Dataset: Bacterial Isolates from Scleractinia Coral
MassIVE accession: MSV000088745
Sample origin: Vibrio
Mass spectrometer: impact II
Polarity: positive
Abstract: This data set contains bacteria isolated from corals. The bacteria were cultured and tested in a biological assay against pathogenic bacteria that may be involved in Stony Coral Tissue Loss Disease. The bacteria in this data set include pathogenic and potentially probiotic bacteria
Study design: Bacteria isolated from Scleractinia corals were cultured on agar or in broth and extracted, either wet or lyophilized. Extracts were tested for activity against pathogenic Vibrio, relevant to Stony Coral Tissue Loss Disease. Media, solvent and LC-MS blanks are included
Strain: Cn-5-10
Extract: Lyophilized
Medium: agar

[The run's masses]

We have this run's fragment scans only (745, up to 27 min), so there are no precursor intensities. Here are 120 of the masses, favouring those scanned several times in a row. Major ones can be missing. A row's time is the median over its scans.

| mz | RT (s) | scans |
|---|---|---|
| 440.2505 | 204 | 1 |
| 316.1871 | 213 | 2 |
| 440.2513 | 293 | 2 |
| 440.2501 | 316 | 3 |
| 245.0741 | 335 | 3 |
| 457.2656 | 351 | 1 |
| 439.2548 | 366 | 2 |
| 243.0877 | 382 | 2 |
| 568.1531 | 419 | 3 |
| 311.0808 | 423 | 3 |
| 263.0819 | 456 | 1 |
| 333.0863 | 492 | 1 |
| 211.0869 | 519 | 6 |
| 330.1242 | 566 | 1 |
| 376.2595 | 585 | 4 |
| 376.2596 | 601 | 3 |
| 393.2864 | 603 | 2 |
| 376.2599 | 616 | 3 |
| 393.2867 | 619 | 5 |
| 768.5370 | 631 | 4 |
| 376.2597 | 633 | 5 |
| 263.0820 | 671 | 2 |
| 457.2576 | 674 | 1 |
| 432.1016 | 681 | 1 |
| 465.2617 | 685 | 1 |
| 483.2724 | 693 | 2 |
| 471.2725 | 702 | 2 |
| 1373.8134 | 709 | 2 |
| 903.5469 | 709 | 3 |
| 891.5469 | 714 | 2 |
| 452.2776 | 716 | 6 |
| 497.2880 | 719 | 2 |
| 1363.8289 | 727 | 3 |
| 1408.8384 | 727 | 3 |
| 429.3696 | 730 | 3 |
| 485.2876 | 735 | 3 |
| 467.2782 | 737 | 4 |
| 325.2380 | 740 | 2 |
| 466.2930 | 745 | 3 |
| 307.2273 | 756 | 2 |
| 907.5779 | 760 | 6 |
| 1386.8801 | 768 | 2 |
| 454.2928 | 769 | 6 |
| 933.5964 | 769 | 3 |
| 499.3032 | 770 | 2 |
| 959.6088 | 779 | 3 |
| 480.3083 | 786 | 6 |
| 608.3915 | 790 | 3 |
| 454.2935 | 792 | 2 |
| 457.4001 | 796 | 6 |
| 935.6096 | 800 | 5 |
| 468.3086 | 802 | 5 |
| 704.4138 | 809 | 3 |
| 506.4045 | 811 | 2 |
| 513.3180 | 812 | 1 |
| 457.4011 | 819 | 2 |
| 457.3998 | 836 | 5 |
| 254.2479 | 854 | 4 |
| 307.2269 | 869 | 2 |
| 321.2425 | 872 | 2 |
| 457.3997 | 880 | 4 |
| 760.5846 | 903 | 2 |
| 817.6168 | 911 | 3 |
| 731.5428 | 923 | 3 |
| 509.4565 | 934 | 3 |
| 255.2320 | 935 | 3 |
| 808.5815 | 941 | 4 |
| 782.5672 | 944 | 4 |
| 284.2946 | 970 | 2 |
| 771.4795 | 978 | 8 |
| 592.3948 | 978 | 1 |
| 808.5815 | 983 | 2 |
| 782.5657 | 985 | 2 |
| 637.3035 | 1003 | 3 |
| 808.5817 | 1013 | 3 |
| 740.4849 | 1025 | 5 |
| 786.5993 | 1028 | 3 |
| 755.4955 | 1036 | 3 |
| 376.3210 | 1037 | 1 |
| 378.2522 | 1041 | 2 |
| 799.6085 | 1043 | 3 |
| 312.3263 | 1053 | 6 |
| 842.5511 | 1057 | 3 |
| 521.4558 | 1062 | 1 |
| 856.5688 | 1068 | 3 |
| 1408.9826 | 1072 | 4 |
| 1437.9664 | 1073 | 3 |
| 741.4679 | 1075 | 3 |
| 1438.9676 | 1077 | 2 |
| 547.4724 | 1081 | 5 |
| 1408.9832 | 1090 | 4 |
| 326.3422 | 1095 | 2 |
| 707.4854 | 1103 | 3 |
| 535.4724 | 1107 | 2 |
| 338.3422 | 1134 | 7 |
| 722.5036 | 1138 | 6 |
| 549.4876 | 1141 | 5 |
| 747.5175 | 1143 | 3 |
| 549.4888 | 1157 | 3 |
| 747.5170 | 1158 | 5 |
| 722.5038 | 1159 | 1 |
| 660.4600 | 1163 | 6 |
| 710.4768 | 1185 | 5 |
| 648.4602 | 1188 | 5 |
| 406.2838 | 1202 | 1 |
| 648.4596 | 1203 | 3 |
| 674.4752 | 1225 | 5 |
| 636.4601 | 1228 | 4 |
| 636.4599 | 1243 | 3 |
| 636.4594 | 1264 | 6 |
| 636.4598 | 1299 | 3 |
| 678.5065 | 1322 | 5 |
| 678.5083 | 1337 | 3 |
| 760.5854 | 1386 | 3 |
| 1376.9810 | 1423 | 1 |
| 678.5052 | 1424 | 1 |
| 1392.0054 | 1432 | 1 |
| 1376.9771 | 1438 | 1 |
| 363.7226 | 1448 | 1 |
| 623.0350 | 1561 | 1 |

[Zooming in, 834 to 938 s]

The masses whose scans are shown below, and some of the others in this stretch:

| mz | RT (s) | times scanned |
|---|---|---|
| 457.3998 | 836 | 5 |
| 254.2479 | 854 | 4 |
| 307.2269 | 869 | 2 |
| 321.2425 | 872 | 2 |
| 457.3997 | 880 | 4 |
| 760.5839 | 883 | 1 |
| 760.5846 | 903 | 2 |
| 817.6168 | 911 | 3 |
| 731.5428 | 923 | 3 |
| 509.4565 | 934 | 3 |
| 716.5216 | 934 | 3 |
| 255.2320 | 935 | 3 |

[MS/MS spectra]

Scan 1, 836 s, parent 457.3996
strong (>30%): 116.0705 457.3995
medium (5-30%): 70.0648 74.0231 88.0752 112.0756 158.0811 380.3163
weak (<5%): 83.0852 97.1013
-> Fragments with one fitting formula: 158.0811 C7H12NO3+, 116.0705 C5H10NO2+, 112.0756 C6H10NO+, 74.0231 C2H4NO2+, 70.0648 C4H8N+. Commonly read as 70.0648 (proline immonium), though other structures fit. Formula candidates: C26H53N2O4+ 0.78. Top candidate: [M+H]+ of C26H52N2O4.

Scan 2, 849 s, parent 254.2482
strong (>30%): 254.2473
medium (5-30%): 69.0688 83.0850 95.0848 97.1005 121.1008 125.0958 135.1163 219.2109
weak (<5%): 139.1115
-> Fragments: 219.2109 C16H27+, 97.1005 C7H13+, 95.0848 C7H11+, 83.0850 C6H11+. Ion formula C16H32NO+; adduct and structure open. (p = 0.99)

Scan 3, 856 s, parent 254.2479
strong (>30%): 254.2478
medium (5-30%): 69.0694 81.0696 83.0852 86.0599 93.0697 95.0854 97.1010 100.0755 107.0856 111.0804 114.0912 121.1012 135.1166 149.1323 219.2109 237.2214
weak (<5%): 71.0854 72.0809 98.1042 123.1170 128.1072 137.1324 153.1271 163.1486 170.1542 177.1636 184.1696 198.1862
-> Neutral losses: NH3 to 237.2214, H2O + NH3 to 219.2109, C4H8 to 198.1862. Assigned product ions: 237.2214 C16H29O+, 219.2109 C16H27+, 97.1010 C7H13+, 95.0854 C7H11+, 83.0852 C6H11+, 69.0694 C5H9+. C16H32NO+; most likely C16H31NO as [M+H]+. No structure assigned. (p = 0.79)

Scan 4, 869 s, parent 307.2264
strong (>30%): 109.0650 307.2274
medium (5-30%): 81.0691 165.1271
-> Peaks explained: 165.1271 C11H17O+, 109.0650 C7H9O+. Ion formula C19H31O3+; adduct and structure open. (p = 0.99)

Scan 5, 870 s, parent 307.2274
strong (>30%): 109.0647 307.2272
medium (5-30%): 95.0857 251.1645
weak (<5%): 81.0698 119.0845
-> Neutral losses: C4H8 to 251.1645. Assigned product ions: 251.1645 C15H23O3+, 109.0647 C7H9O+, 95.0857 C7H11+. Tentative composition C19H31O3+. (p = 0.58)

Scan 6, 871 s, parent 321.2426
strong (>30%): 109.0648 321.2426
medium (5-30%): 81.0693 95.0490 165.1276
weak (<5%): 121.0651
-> Fragments: 165.1276 C11H17O+, 109.0648 C7H9O+, 95.0490 C6H7O+, 81.0693 C6H9+. Ion formula C20H33O3+; adduct and structure open. (p = 0.99).
Possible structures for C20H32O3 [M+H]+ (probability):
methyl (E)-9-(3-methyl-5-pentylfuran-2-yl)non-8-enoate, CCCCCc1cc(C)c(C=CCCCCCCC(=O)OC)o1 (0.48)
6-Oxocativic acid, CC1=CC(=O)C2C(C)(C)CCCC2(C)C1CCC(C)CC(=O)O (0.06)
not listed (0.46)

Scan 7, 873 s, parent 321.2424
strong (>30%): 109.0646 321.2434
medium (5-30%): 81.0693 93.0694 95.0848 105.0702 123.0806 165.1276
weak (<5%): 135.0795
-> Fragment formulas: 165.1276 C11H17O+, 109.0646 C7H9O+, 95.0848 C7H11+, 81.0693 C6H9+. Ion formula C20H33O3+; adduct and structure open. (p = 1.00)

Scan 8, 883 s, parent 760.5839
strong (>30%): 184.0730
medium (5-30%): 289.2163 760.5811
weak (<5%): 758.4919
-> Peaks explained: 289.2163 C19H29O2+, 184.0730 C5H15NO4P+. Fragments are those of a phosphatidylcholine. Mass fits PC 34:1, C42H82NO8P, as [M+H]+.

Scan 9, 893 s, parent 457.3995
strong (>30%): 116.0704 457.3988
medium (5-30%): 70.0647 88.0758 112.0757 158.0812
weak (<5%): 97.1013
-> Formula candidates: C26H53N2O4+ 0.76. Top candidate: [M+H]+ of C26H52N2O4. Under C26H53N2O4+: fragment formulas: 116.0704 C5H10NO2+, 70.0647 C4H8N+.

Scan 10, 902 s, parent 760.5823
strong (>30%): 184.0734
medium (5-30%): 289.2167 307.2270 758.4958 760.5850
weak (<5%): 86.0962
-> Fragments: 307.2270 C19H31O3+, 289.2167 C19H29O2+, 184.0734 C5H15NO4P+, 86.0962 C5H12N+. Level 3: PC 34:1 | C42H82NO8P | [M+H]+. Only the total of carbons and double bonds is known.

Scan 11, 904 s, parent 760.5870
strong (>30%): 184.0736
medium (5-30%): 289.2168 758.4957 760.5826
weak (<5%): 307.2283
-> Fragment formulas: 289.2168 C19H29O2+, 184.0736 C5H15NO4P+. Level 3: PC 34:1 | C42H82NO8P | [M+H]+. Only the total of carbons and double bonds is known.

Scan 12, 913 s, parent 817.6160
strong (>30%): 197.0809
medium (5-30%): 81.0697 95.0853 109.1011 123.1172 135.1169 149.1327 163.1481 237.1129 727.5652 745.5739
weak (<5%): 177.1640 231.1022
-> Fragments with one fitting formula: 149.1327 C11H17+, 123.1172 C9H15+, 109.1011 C8H13+, 95.0853 C7H11+, 81.0697 C6H9+.

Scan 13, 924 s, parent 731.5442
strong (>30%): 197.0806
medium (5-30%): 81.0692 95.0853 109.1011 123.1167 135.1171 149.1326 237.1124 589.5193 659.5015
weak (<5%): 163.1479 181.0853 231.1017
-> Formula candidates: C44H75O8+ 0.75; C38H76N4O7P+ 0.10. Top candidate: [M+H]+ of C44H74O8. Under C44H75O8+: assigned product ions: 659.5015 C44H67O4+, 197.0806 C10H13O4+.

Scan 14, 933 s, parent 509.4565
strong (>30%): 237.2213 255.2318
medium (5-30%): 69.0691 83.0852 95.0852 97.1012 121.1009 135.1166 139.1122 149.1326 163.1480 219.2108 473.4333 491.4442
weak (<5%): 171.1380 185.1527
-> Peaks explained: 255.2318 C16H31O2+, 237.2213 C16H29O+, 219.2108 C16H27+, 83.0852 C6H11+. Ion formula C32H61O4+; adduct and structure open. (p = 0.99)

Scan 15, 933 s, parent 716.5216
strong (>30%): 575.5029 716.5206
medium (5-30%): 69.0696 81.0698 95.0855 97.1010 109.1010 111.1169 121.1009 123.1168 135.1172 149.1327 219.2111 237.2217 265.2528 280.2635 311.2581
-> Fragments: 575.5029 C37H67O4+, 109.1010 C8H13+, 95.0855 C7H11+, 81.0698 C6H9+. PE 34:2, C39H74NO8P, [M+H]+; phosphatidylethanolamine by its class-specific fragments.

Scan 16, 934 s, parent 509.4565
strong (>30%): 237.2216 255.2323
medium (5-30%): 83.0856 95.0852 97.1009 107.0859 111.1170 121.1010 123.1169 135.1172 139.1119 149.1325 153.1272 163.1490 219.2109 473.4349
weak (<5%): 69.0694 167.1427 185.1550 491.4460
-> Fragments: 255.2323 C16H31O2+, 237.2216 C16H29O+, 219.2109 C16H27+. Ion formula C32H61O4+; adduct and structure open. (p = 0.99)

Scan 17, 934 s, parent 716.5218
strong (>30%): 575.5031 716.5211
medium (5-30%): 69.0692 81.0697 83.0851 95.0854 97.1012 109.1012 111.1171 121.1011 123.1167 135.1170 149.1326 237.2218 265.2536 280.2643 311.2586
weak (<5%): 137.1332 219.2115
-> Fragment formulas: 575.5031 C37H67O4+, 135.1170 C10H15+, 121.1011 C9H13+, 97.1012 C7H13+, 95.0854 C7H11+, 83.0851 C6H11+. PE 34:2, C39H74NO8P, [M+H]+; phosphatidylethanolamine by its class-specific fragments.

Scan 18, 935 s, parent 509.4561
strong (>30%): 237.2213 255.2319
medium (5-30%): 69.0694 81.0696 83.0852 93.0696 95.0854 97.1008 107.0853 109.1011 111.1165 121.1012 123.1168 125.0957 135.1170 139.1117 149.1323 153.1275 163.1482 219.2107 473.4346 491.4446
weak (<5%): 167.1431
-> Fragments: 255.2319 C16H31O2+, 237.2213 C16H29O+, 219.2107 C16H27+, 121.1012 C9H13+, 97.1008 C7H13+, 83.0852 C6H11+. Ion formula C32H61O4+; adduct and structure open. (p = 0.99)

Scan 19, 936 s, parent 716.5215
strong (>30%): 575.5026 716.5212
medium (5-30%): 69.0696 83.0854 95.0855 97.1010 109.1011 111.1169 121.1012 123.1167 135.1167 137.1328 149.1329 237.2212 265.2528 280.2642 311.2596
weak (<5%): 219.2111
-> Assigned ions: 575.5026 C37H67O4+, 121.1012 C9H13+, 95.0855 C7H11+. Level 3: PE 34:2 | C39H74NO8P | [M+H]+. Only the total of carbons and double bonds is known.

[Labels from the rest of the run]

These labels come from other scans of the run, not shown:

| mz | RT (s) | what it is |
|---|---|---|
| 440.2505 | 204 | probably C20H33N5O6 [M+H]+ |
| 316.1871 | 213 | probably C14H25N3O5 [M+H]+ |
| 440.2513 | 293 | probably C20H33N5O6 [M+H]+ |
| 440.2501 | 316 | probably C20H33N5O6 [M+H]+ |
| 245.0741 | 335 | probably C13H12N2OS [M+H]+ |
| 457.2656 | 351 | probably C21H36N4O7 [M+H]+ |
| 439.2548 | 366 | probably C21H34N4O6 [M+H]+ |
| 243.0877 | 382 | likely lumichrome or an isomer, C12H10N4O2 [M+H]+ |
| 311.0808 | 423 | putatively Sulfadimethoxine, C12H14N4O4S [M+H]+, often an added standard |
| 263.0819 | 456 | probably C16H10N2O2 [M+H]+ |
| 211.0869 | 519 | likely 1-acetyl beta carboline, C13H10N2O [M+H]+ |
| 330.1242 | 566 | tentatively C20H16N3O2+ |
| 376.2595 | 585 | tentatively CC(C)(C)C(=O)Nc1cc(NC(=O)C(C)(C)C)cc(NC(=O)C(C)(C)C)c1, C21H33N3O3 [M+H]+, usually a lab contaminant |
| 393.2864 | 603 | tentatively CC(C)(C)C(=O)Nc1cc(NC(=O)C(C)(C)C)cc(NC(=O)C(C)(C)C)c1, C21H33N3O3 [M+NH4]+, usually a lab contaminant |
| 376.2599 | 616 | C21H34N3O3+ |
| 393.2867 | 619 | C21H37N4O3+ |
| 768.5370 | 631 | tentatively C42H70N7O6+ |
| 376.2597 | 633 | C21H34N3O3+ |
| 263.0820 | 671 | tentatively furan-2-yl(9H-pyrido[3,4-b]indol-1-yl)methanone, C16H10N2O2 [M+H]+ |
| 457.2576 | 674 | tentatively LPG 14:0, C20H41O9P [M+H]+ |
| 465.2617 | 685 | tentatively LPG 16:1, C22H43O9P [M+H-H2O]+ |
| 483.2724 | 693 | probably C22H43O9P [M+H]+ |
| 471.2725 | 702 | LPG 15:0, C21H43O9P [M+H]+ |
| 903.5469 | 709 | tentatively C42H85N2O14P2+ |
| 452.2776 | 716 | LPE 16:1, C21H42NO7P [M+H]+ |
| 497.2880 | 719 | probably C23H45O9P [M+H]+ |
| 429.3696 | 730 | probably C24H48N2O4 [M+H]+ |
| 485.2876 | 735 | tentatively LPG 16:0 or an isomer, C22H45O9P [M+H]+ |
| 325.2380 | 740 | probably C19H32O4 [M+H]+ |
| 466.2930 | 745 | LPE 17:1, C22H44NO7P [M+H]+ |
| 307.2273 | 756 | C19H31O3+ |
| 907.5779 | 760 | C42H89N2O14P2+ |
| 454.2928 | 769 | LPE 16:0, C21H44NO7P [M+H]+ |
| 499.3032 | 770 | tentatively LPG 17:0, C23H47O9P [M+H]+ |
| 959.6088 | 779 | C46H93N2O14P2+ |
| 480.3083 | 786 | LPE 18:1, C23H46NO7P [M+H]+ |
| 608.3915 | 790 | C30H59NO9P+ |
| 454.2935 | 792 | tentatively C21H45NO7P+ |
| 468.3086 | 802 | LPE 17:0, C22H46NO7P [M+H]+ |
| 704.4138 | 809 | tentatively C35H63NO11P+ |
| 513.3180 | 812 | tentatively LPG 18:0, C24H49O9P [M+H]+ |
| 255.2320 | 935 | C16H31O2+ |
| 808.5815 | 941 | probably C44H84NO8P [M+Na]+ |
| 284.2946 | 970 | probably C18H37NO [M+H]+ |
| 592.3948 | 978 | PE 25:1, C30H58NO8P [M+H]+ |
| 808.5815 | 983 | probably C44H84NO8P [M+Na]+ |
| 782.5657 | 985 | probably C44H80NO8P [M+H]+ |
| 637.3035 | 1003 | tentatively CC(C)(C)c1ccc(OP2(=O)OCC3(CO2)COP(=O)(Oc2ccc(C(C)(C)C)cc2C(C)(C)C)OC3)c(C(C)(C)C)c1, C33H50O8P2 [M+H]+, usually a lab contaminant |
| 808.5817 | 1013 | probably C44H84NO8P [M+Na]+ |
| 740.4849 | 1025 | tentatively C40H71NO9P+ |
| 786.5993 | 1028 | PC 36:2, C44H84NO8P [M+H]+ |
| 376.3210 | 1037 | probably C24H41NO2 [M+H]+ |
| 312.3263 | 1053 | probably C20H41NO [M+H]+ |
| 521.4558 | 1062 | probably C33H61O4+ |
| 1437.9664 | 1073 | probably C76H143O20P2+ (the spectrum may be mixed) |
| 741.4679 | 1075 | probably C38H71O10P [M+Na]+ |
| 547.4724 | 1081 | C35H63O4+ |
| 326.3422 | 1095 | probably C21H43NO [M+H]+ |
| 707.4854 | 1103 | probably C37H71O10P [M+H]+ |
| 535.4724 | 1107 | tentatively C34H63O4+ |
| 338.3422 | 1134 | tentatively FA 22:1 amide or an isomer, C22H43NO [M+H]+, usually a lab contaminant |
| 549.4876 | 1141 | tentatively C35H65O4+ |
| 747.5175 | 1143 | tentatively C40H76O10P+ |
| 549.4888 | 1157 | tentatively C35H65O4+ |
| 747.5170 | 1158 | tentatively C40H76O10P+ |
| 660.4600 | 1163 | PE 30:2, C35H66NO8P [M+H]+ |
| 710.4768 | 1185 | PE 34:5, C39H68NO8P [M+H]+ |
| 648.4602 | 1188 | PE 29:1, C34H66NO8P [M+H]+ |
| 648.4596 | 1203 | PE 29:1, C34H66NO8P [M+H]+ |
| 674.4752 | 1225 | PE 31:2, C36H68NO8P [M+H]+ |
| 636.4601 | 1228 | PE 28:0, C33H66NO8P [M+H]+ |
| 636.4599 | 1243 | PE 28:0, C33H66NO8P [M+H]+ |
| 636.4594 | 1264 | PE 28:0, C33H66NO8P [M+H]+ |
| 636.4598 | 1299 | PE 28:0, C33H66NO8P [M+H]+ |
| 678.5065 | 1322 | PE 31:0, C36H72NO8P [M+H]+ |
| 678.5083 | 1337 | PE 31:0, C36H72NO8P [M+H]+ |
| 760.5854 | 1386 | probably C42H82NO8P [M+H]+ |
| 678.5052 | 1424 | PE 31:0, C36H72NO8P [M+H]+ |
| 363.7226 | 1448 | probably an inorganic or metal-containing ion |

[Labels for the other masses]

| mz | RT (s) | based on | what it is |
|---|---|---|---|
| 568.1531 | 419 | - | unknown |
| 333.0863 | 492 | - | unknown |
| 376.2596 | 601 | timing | probably [M+H]+ of the molecule that gives 393.2864 (C21H33N3O3), usually a lab contaminant |
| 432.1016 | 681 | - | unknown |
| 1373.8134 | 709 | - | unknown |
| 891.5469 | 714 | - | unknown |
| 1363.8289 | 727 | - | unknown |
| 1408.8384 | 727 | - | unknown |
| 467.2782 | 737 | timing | probably [M+H-H2O]+ of the molecule that gives 485.2876 (tentatively LPG 16:0 or an isomer) |
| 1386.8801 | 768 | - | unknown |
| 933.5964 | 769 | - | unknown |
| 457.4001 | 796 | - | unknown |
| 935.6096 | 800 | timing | probably [2M+H]+ of the molecule that gives 468.3086 (LPE 17:0) |
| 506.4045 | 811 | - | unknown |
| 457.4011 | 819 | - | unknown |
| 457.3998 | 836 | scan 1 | unknown |
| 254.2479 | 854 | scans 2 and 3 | probably C16H31NO [M+H]+ |
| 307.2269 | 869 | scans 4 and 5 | C19H31O3+ |
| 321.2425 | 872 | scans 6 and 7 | C20H33O3+ |
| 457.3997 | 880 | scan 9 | unknown |
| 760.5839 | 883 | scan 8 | PC 34:1, C42H82NO8P [M+H]+ |
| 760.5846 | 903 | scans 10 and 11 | PC 34:1, C42H82NO8P [M+H]+ |
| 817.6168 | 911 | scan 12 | unknown |
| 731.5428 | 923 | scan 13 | unknown |
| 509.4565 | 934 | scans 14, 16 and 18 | C32H61O4+ |
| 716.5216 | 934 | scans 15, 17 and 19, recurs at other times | PE 34:2, C39H74NO8P [M+H]+ (perhaps background, or a peak's tail) |
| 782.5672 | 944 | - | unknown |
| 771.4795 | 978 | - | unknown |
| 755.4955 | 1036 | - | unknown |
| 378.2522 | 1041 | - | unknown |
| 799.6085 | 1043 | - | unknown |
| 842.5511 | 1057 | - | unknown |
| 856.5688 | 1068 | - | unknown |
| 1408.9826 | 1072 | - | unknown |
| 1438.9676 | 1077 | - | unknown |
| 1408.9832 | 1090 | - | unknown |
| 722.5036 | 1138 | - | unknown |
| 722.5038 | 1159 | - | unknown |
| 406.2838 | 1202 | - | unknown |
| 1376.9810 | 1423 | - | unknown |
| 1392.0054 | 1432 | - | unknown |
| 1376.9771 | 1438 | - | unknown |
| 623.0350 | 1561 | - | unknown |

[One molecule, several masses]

- At 603 s, 2 masses probably come from one molecule, tentatively CC(C)(C)C(=O)Nc1cc(NC(=O)C(C)(C)C)cc(NC(=O)C(C)(C)C)c1 (C21H33N3O3), usually a lab contaminant: 393.2864 [M+NH4]+ and 376.2596 [M+H]+.
- At 735 s, 2 masses probably come from one molecule, tentatively LPG 16:0 or an isomer (C22H45O9P): 485.2876 [M+H]+ and 467.2782 [M+H-H2O]+.
- At 802 s, 2 masses probably come from one molecule, LPE 17:0 (C22H46NO7P): 468.3086 [M+H]+ and 935.6096 [2M+H]+.